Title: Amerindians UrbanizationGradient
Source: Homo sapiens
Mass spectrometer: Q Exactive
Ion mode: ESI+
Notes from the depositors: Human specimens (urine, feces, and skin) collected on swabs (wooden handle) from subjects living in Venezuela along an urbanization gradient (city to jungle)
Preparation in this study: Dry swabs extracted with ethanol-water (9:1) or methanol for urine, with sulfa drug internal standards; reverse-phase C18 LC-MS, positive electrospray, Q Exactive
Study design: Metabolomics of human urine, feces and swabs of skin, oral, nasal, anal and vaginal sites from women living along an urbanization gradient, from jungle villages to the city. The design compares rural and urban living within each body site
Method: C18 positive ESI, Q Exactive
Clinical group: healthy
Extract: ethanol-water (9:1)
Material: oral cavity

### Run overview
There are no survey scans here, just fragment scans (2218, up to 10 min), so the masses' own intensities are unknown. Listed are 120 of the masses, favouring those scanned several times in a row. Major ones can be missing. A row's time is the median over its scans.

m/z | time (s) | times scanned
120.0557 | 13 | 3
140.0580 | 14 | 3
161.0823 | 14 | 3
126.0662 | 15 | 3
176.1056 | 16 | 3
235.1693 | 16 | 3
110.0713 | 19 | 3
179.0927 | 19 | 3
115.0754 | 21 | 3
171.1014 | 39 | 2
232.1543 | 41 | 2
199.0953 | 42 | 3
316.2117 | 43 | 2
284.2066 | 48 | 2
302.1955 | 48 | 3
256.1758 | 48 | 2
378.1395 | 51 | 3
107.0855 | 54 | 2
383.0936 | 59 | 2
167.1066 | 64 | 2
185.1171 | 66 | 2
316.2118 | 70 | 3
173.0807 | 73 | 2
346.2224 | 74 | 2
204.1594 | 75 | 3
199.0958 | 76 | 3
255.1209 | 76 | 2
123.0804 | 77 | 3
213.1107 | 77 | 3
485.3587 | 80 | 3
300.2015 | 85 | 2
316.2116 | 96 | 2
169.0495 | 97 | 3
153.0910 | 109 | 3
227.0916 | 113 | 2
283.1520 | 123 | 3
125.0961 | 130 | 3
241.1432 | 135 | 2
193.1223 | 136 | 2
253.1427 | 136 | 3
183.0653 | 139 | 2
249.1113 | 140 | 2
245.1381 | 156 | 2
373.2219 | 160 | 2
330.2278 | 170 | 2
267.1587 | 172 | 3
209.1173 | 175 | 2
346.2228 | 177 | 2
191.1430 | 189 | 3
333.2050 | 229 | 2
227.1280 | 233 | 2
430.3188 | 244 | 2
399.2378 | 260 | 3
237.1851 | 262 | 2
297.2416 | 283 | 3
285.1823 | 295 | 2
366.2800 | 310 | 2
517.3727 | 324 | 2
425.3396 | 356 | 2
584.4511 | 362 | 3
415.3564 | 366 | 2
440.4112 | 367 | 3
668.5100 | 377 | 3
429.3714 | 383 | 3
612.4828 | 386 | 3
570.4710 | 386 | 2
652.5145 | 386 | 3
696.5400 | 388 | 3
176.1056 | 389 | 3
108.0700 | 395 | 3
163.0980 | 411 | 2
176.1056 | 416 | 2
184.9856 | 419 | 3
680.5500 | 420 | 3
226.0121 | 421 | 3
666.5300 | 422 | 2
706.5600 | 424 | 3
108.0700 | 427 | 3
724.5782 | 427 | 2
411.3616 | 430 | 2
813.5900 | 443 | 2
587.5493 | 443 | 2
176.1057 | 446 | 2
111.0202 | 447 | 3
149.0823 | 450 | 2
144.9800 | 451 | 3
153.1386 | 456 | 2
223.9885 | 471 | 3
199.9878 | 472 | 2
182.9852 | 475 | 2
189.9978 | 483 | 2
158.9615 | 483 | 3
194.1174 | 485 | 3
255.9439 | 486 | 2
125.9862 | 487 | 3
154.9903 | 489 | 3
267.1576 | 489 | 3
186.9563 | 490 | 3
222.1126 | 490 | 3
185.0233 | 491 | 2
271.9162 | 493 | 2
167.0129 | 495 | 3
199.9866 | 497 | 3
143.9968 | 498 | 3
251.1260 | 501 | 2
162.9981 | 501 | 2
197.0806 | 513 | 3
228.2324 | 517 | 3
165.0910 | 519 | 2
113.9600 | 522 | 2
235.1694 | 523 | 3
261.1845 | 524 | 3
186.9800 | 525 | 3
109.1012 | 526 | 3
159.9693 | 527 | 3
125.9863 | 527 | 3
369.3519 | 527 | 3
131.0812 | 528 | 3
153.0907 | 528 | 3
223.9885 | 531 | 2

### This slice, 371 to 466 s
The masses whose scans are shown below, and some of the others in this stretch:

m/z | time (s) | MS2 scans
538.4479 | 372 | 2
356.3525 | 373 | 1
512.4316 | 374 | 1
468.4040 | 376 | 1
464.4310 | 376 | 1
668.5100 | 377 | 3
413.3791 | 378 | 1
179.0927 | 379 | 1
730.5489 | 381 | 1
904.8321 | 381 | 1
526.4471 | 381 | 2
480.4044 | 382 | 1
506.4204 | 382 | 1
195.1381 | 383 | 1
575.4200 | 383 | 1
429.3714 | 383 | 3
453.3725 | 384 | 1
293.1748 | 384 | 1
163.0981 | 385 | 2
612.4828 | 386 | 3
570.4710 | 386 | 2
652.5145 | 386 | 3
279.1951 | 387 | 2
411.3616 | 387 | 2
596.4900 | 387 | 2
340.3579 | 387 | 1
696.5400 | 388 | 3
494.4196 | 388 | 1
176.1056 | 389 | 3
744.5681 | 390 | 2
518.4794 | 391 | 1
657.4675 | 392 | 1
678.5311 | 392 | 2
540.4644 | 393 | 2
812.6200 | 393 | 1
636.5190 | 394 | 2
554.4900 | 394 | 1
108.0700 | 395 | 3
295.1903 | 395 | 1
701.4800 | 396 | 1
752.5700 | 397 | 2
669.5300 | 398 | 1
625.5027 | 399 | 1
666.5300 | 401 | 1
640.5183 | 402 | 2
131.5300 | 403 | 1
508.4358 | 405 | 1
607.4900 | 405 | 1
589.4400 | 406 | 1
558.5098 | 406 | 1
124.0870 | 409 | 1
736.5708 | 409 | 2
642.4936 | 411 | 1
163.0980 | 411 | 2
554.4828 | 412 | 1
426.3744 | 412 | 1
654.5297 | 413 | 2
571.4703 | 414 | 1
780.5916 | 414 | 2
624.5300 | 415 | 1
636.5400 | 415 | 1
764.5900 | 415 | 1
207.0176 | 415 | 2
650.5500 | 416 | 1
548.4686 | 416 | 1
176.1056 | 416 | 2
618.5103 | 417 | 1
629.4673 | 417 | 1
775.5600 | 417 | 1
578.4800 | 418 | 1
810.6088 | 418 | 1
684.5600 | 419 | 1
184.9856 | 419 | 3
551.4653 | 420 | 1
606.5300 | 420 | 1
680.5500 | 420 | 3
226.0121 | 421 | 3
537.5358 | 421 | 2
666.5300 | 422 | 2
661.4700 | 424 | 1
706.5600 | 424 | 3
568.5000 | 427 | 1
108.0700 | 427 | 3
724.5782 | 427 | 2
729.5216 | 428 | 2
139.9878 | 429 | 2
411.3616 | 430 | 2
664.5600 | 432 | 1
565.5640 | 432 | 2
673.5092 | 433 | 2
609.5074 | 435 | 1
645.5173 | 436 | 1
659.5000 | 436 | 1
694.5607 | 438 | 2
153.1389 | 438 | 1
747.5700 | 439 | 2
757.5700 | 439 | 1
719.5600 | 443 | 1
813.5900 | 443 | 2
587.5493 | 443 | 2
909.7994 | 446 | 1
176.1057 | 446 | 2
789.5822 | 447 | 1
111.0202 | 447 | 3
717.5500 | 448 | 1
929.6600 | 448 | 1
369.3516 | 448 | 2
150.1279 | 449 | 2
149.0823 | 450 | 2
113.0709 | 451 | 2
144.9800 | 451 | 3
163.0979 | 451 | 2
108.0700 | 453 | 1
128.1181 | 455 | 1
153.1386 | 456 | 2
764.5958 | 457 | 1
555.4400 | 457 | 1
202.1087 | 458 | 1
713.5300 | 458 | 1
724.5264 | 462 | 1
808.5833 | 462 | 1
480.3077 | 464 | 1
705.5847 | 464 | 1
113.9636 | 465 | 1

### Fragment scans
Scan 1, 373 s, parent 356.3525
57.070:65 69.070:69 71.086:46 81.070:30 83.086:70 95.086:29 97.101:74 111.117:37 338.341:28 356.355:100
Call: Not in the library, but it fragments like FA 22:1 offset by +17.0265 = +H3N. Ion formula C22H46NO2+. Reads as ammonia added, most simply the ammonium adduct of the same compound. The scaffold is a hypothesis.

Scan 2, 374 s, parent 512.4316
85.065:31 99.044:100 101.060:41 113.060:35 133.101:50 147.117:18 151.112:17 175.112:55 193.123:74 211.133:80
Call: Best ion formula, uncertain: C30H58NO5+. Confidence 0.78.

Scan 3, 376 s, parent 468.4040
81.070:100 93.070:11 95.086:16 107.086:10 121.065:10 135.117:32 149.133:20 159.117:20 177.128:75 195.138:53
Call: C28H54NO4+; most likely C28H50O4 as [M+NH4]+. No structure assigned. Confidence 0.93.

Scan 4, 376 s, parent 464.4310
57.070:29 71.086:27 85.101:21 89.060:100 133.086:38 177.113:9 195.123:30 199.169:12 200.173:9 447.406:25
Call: C26H58NO5+; most likely C26H54O5 as [M+NH4]+. No structure assigned. Confidence 0.97.
Structure candidates for C26H54O5 [M+NH4]+, most likely first:
2-[2-[2-(2-octadecoxyethoxy)ethoxy]ethoxy]ethanol, CCCCCCCCCCCCCCCCCCOCCOCCOCCOCCO 0.46
other 0.54

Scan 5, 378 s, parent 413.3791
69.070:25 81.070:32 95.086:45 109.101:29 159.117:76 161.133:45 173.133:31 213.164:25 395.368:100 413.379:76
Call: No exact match. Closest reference: 7alpha-Hydroxycholesterol, CC(C)CCCC(C)C1CCC2C3C(O)C=C4CC(O)CCC4(C)C3CCC12C ([M+H-H2O]+ 385.3465), shifted by +28.0313 (+C2H4). Ion formula C29H49O+.

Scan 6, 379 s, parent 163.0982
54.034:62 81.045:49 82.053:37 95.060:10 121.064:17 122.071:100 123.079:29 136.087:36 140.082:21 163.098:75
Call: Ion formula C8H11N4+; adduct and structure open. Confidence 1.00.

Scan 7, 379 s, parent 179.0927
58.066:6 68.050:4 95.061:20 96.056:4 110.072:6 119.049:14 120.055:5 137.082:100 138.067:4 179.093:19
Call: Ion formula C8H11N4O+; adduct and structure open. Confidence 0.99.

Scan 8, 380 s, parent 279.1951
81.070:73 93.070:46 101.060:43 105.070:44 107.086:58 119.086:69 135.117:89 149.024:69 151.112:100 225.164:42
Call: Ion formula C17H27O3+; adduct and structure open. Confidence 0.99.

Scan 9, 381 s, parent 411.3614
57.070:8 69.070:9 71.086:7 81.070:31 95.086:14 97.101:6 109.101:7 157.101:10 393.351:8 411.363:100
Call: Ion formula C29H47O+; adduct and structure open. Confidence 1.00. Class: Steroids and steroid derivatives.

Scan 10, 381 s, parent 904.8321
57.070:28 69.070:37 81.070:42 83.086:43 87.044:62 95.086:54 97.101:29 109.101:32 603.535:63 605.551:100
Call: [M+NH4]+ of TG 54:2, C57H106O6 (rule-based lipid annotation).

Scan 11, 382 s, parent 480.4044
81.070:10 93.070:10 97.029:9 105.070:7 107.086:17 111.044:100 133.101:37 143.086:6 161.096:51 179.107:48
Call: Ion formula C29H54NO4+; adduct and structure open. Confidence 0.98.

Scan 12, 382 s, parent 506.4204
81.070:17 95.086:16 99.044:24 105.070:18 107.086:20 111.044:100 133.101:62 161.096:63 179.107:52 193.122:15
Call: Best ion formula, uncertain: C31H56NO4+. Confidence 0.77.

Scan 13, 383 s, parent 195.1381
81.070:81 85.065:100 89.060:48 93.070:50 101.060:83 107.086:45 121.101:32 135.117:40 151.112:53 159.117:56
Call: Ion formula C12H19O2+; adduct and structure open. Confidence 1.00.

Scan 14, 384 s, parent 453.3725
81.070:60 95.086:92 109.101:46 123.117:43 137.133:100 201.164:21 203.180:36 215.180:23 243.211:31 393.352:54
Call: Ion formula C31H49O2+; adduct and structure open. Confidence 1.00.

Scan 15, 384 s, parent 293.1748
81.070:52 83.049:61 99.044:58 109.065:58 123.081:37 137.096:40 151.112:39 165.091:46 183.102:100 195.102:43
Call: Ion formula C17H25O4+; adduct and structure open. Confidence 0.98.

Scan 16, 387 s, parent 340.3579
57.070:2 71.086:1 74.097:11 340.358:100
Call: C22H46NO+; most likely C22H45NO as [M+H]+. No structure assigned. Confidence 0.97. Class: Fatty Acyls.
Structure candidates for C22H45NO [M+H]+, most likely first:
N,N-diethyloctadecanamide, CCCCCCCCCCCCCCCCCC(=O)N(CC)CC 0.49
other 0.51

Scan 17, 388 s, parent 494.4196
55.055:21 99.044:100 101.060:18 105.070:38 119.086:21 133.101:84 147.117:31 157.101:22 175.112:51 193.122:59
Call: Best ion formula, uncertain: C30H56NO4+. Confidence 0.88.

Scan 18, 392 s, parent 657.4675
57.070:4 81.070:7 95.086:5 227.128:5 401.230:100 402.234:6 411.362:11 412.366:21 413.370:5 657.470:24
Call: C38H66NaO7+; most likely C38H66O7 as [M+Na]+. No structure assigned. Confidence 0.92.

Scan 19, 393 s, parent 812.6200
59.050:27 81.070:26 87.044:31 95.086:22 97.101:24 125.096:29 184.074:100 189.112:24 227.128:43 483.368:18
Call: phosphatidylcholine; PC 38:3; C46H86NO8P; [M+H]+. Sum composition; the individual chains are not resolved.

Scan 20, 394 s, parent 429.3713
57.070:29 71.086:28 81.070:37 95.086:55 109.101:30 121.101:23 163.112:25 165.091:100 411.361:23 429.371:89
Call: Ion formula C29H49O2+; adduct and structure open. Confidence 1.00. Class: Steroids and steroid derivatives.

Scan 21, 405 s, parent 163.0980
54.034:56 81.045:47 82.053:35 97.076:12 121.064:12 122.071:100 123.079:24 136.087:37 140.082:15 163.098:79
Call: Ion formula C8H11N4+; adduct and structure open. Confidence 1.00.

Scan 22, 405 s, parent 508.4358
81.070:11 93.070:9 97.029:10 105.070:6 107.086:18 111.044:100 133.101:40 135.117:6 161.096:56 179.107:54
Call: Best ion formula, uncertain: C31H58NO4+. Confidence 0.84.

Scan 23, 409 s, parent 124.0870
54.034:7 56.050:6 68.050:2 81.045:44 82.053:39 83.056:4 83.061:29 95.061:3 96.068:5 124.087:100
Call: Ion formula C6H10N3+; adduct and structure open. Confidence 1.00.

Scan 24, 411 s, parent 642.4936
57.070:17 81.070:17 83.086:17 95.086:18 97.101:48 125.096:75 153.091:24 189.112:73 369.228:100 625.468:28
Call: C36H68NO8+; most likely C36H64O8 as [M+NH4]+. No structure assigned. This ion alone may not settle the call. Confidence 0.76.

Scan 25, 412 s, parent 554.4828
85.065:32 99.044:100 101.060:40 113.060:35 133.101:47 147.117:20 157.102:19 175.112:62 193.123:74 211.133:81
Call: Fragments with one fitting formula: 147.117 C11H15+, 113.060 C6H9O2+, 101.060 C5H9O2+, 99.044 C5H7O2+, 85.065 C5H9O+. No confident formula. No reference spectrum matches.

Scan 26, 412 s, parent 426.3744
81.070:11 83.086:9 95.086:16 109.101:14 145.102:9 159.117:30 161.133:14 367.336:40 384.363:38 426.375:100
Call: Losses from the precursor: C2H2O to 384.363. Best ion formula, uncertain: C29H48NO+. A better scan would help confirm this. Confidence 0.74.

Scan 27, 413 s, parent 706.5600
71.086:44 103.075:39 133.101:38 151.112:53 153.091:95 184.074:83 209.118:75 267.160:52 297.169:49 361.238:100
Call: Fragments with one fitting formula: 151.112 C10H15O+, 103.075 C5H11O2+, 71.086 C5H11+. No confident formula. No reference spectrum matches.

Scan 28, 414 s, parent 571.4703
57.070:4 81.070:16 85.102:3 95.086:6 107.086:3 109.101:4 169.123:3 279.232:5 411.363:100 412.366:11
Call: Fragments with one fitting formula: 95.086 C7H11+, 81.070 C6H9+. Formula candidates: C37H63O4+, score 0.56; C32H63N2O6+, score 0.08. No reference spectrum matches.

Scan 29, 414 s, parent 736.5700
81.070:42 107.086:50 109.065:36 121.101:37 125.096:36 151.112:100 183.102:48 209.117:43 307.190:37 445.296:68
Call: Fragments with one fitting formula: 151.112 C10H15O+, 109.065 C7H9O+, 107.086 C8H11+, 81.070 C6H9+. Formula candidates: C43H78NO8+, score 0.58. The first would be C43H77NO8 as [M+H]+. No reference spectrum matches.

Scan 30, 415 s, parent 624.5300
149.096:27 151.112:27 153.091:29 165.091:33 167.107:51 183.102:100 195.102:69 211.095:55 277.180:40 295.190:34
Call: Fragments with one fitting formula: 151.112 C10H15O+, 149.096 C10H13O+. Formula candidates: C36H70N3O5+, score 0.13. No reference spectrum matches.

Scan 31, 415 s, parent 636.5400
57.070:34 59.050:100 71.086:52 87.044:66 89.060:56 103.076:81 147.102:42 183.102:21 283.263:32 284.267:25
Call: Fragments with one fitting formula: 103.076 C5H11O2+, 89.060 C4H9O2+, 87.044 C4H7O2+, 71.086 C5H11+, 59.050 C3H7O+. Often a marker: 89.060 (polyethylene glycol unit); isomers are possible. Formula candidates: C35H74NO8+, score 0.79. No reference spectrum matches.

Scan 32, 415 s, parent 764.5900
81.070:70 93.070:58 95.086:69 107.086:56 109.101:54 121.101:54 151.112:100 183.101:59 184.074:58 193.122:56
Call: Fragments with one fitting formula: 151.112 C10H15O+, 107.086 C8H11+, 95.086 C7H11+, 93.070 C7H9+, 81.070 C6H9+. No confident formula. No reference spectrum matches.

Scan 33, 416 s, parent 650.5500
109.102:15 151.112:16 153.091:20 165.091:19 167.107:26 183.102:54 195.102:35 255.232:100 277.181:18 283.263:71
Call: Fragments with one fitting formula: 151.112 C10H15O+, 109.102 C8H13+. Formula candidates: C43H72NO3+, score 0.72. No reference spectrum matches.

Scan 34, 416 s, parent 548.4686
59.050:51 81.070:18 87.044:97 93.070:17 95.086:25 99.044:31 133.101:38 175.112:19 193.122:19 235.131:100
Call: Fragments with one fitting formula: 95.086 C7H11+, 93.070 C7H9+, 87.044 C4H7O2+, 81.070 C6H9+, 59.050 C3H7O+. No confident formula. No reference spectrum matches.

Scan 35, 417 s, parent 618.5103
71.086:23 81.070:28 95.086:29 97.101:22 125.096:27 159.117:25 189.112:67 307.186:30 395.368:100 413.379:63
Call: C38H68NO5+; most likely C38H64O5 as [M+NH4]+. No structure assigned. Confidence 0.75.

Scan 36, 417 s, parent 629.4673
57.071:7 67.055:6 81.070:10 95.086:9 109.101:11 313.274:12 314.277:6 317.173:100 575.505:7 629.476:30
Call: Fragments with one fitting formula: 109.101 C8H13+, 95.086 C7H11+, 81.070 C6H9+, 67.055 C5H7+, 57.071 C4H9+. No confident formula. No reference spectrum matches.

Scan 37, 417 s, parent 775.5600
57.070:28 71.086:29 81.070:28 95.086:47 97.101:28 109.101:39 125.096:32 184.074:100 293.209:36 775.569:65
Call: Fragments with one fitting formula: 109.101 C8H13+, 95.086 C7H11+, 81.070 C6H9+, 71.086 C5H11+, 57.070 C4H9+. No confident formula. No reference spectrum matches.

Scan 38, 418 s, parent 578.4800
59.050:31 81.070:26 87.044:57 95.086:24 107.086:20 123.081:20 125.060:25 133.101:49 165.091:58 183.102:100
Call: Fragments with one fitting formula: 125.060 C7H9O2+, 95.086 C7H11+, 87.044 C4H7O2+, 81.070 C6H9+, 59.050 C3H7O+. Formula candidates: C35H64NO5+, score 0.50. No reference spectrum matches.

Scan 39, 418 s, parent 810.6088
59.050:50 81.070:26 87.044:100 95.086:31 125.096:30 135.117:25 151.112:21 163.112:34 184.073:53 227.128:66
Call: Fragments with one fitting formula: 135.117 C10H15+, 95.086 C7H11+, 87.044 C4H7O2+, 81.070 C6H9+, 59.050 C3H7O+. No confident formula. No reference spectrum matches.

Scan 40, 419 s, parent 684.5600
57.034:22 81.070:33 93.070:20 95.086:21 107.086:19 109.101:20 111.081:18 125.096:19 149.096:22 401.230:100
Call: Fragments with one fitting formula: 149.096 C10H13O+, 95.086 C7H11+, 93.070 C7H9+, 81.070 C6H9+, 57.034 C3H5O+. No confident formula. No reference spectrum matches.

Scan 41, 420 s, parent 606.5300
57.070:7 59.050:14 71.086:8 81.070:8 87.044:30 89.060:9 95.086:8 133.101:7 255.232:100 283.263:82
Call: C34H72NO7+; most likely C34H68O7 as [M+NH4]+. No structure assigned. Confidence 0.91.
Structure candidates for C34H68O7 [M+NH4]+, most likely first:
CCCCCCCCCCCCCC(=O)OCCOCCOCCOCCOCCOCCCCCCCCCC (in silico) 0.09
CCCCCCCCCCCCCCCC(=O)OCCOCCOCCOCCOCCOCCCCCCCC 0.05
other 0.86

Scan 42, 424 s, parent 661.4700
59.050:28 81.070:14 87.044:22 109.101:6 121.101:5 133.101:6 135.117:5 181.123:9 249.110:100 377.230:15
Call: Fragments with one fitting formula: 135.117 C10H15+, 109.101 C8H13+, 87.044 C4H7O2+, 81.070 C6H9+, 59.050 C3H7O+. No confident formula. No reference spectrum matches.

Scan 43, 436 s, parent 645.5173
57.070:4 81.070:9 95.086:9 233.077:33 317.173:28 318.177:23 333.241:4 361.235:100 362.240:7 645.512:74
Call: Fragments with one fitting formula: 95.086 C7H11+, 81.070 C6H9+. No confident formula. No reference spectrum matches.

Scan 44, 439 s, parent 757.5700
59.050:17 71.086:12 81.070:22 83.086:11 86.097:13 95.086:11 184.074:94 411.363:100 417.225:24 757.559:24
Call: Fragments with one fitting formula: 95.086 C7H11+, 86.097 C5H12N+, 81.070 C6H9+, 71.086 C5H11+, 59.050 C3H7O+. No confident formula. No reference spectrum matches.

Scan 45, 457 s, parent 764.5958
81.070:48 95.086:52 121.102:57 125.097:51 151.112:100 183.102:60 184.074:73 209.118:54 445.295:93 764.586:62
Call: Fragments with one fitting formula: 151.112 C10H15O+, 95.086 C7H11+, 81.070 C6H9+. No confident formula. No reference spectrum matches.

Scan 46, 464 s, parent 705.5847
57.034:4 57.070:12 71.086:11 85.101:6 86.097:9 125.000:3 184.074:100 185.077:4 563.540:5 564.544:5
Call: Fragments with one fitting formula: 86.097 C5H12N+, 85.101 C6H13+, 71.086 C5H11+, 57.070 C4H9+. No confident formula. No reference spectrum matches.

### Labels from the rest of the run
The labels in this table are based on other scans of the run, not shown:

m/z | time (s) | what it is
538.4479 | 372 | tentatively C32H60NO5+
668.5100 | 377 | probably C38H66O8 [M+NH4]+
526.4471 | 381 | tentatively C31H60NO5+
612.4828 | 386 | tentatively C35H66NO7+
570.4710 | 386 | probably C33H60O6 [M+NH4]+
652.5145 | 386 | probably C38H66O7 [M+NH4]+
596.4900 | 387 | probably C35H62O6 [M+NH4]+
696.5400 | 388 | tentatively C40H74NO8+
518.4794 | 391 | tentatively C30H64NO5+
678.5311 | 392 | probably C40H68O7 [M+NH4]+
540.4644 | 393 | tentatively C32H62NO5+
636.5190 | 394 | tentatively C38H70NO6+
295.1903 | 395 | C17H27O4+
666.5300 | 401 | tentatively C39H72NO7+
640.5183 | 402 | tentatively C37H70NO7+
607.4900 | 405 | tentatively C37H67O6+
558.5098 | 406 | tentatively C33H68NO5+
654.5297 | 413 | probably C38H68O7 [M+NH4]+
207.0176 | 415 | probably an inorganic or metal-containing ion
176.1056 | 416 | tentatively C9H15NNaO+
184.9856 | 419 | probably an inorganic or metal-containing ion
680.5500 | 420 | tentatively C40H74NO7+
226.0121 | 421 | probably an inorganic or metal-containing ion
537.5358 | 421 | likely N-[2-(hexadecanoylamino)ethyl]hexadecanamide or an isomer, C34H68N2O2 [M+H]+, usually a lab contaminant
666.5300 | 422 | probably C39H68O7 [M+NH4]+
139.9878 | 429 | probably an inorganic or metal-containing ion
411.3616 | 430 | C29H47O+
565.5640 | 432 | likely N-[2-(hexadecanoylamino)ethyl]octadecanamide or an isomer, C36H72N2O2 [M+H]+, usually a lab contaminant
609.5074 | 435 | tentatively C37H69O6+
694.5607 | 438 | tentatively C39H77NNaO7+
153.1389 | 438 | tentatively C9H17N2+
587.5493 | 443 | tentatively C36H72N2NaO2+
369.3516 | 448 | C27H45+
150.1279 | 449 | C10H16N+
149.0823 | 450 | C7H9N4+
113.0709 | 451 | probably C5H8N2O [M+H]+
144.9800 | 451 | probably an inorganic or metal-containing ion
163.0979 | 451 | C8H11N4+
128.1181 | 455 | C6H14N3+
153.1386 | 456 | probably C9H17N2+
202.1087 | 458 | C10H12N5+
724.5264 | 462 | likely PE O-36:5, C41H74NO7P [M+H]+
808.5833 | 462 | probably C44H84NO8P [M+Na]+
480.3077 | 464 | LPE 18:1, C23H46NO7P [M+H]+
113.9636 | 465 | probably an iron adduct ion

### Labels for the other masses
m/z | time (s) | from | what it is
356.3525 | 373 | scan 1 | C22H46NO2+
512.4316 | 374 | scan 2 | tentatively C30H58NO5+
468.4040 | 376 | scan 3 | probably C28H50O4 [M+NH4]+
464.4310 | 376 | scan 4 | probably C26H54O5 [M+NH4]+
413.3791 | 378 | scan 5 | C29H49O+
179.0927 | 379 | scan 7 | C8H11N4O+
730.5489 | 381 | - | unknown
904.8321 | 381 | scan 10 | TG 54:2, C57H106O6 [M+NH4]+
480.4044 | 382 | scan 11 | C29H54NO4+
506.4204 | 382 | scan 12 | tentatively C31H56NO4+
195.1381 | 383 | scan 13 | C12H19O2+
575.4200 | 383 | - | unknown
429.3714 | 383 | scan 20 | C29H49O2+
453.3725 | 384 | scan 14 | C31H49O2+
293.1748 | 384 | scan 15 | C17H25O4+
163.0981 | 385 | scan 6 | C8H11N4+
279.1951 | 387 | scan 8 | C17H27O3+
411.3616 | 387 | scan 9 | C29H47O+
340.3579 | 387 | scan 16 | probably C22H45NO [M+H]+
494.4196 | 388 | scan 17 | tentatively C30H56NO4+
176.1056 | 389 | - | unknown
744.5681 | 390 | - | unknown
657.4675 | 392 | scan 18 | probably C38H66O7 [M+Na]+
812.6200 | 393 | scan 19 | PC 38:3, C46H86NO8P [M+H]+
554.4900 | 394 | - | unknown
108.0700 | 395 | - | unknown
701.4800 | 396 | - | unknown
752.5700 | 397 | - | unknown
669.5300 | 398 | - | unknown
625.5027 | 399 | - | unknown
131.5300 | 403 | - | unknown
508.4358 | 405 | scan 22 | tentatively C31H58NO4+
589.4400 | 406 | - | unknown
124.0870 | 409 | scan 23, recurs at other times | C6H10N3+ (perhaps background, or a peak's tail)
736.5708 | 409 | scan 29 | unknown
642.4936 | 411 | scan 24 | probably C36H64O8 [M+NH4]+
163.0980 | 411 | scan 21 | C8H11N4+
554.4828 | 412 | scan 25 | unknown
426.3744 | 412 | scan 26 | tentatively C29H48NO+
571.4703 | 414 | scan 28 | unknown
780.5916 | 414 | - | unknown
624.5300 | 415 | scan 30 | unknown
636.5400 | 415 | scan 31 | unknown
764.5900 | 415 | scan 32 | unknown
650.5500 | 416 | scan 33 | unknown
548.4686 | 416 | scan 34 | unknown
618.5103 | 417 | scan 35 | probably C38H64O5 [M+NH4]+
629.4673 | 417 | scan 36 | unknown
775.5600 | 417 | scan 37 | unknown
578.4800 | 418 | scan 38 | unknown
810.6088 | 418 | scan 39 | unknown
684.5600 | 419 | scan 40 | unknown
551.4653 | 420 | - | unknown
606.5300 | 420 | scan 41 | probably C34H68O7 [M+NH4]+
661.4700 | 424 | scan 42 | unknown
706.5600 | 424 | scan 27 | unknown
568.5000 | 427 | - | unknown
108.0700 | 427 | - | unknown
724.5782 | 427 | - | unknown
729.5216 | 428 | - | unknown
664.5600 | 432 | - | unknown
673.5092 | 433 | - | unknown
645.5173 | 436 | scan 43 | unknown
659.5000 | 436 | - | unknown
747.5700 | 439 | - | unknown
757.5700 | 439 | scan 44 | unknown
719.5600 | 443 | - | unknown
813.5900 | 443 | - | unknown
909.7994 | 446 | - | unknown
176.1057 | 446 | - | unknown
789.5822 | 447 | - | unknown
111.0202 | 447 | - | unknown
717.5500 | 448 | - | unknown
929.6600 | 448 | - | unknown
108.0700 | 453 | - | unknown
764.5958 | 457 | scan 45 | unknown
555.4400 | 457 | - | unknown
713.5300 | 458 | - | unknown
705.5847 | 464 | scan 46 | unknown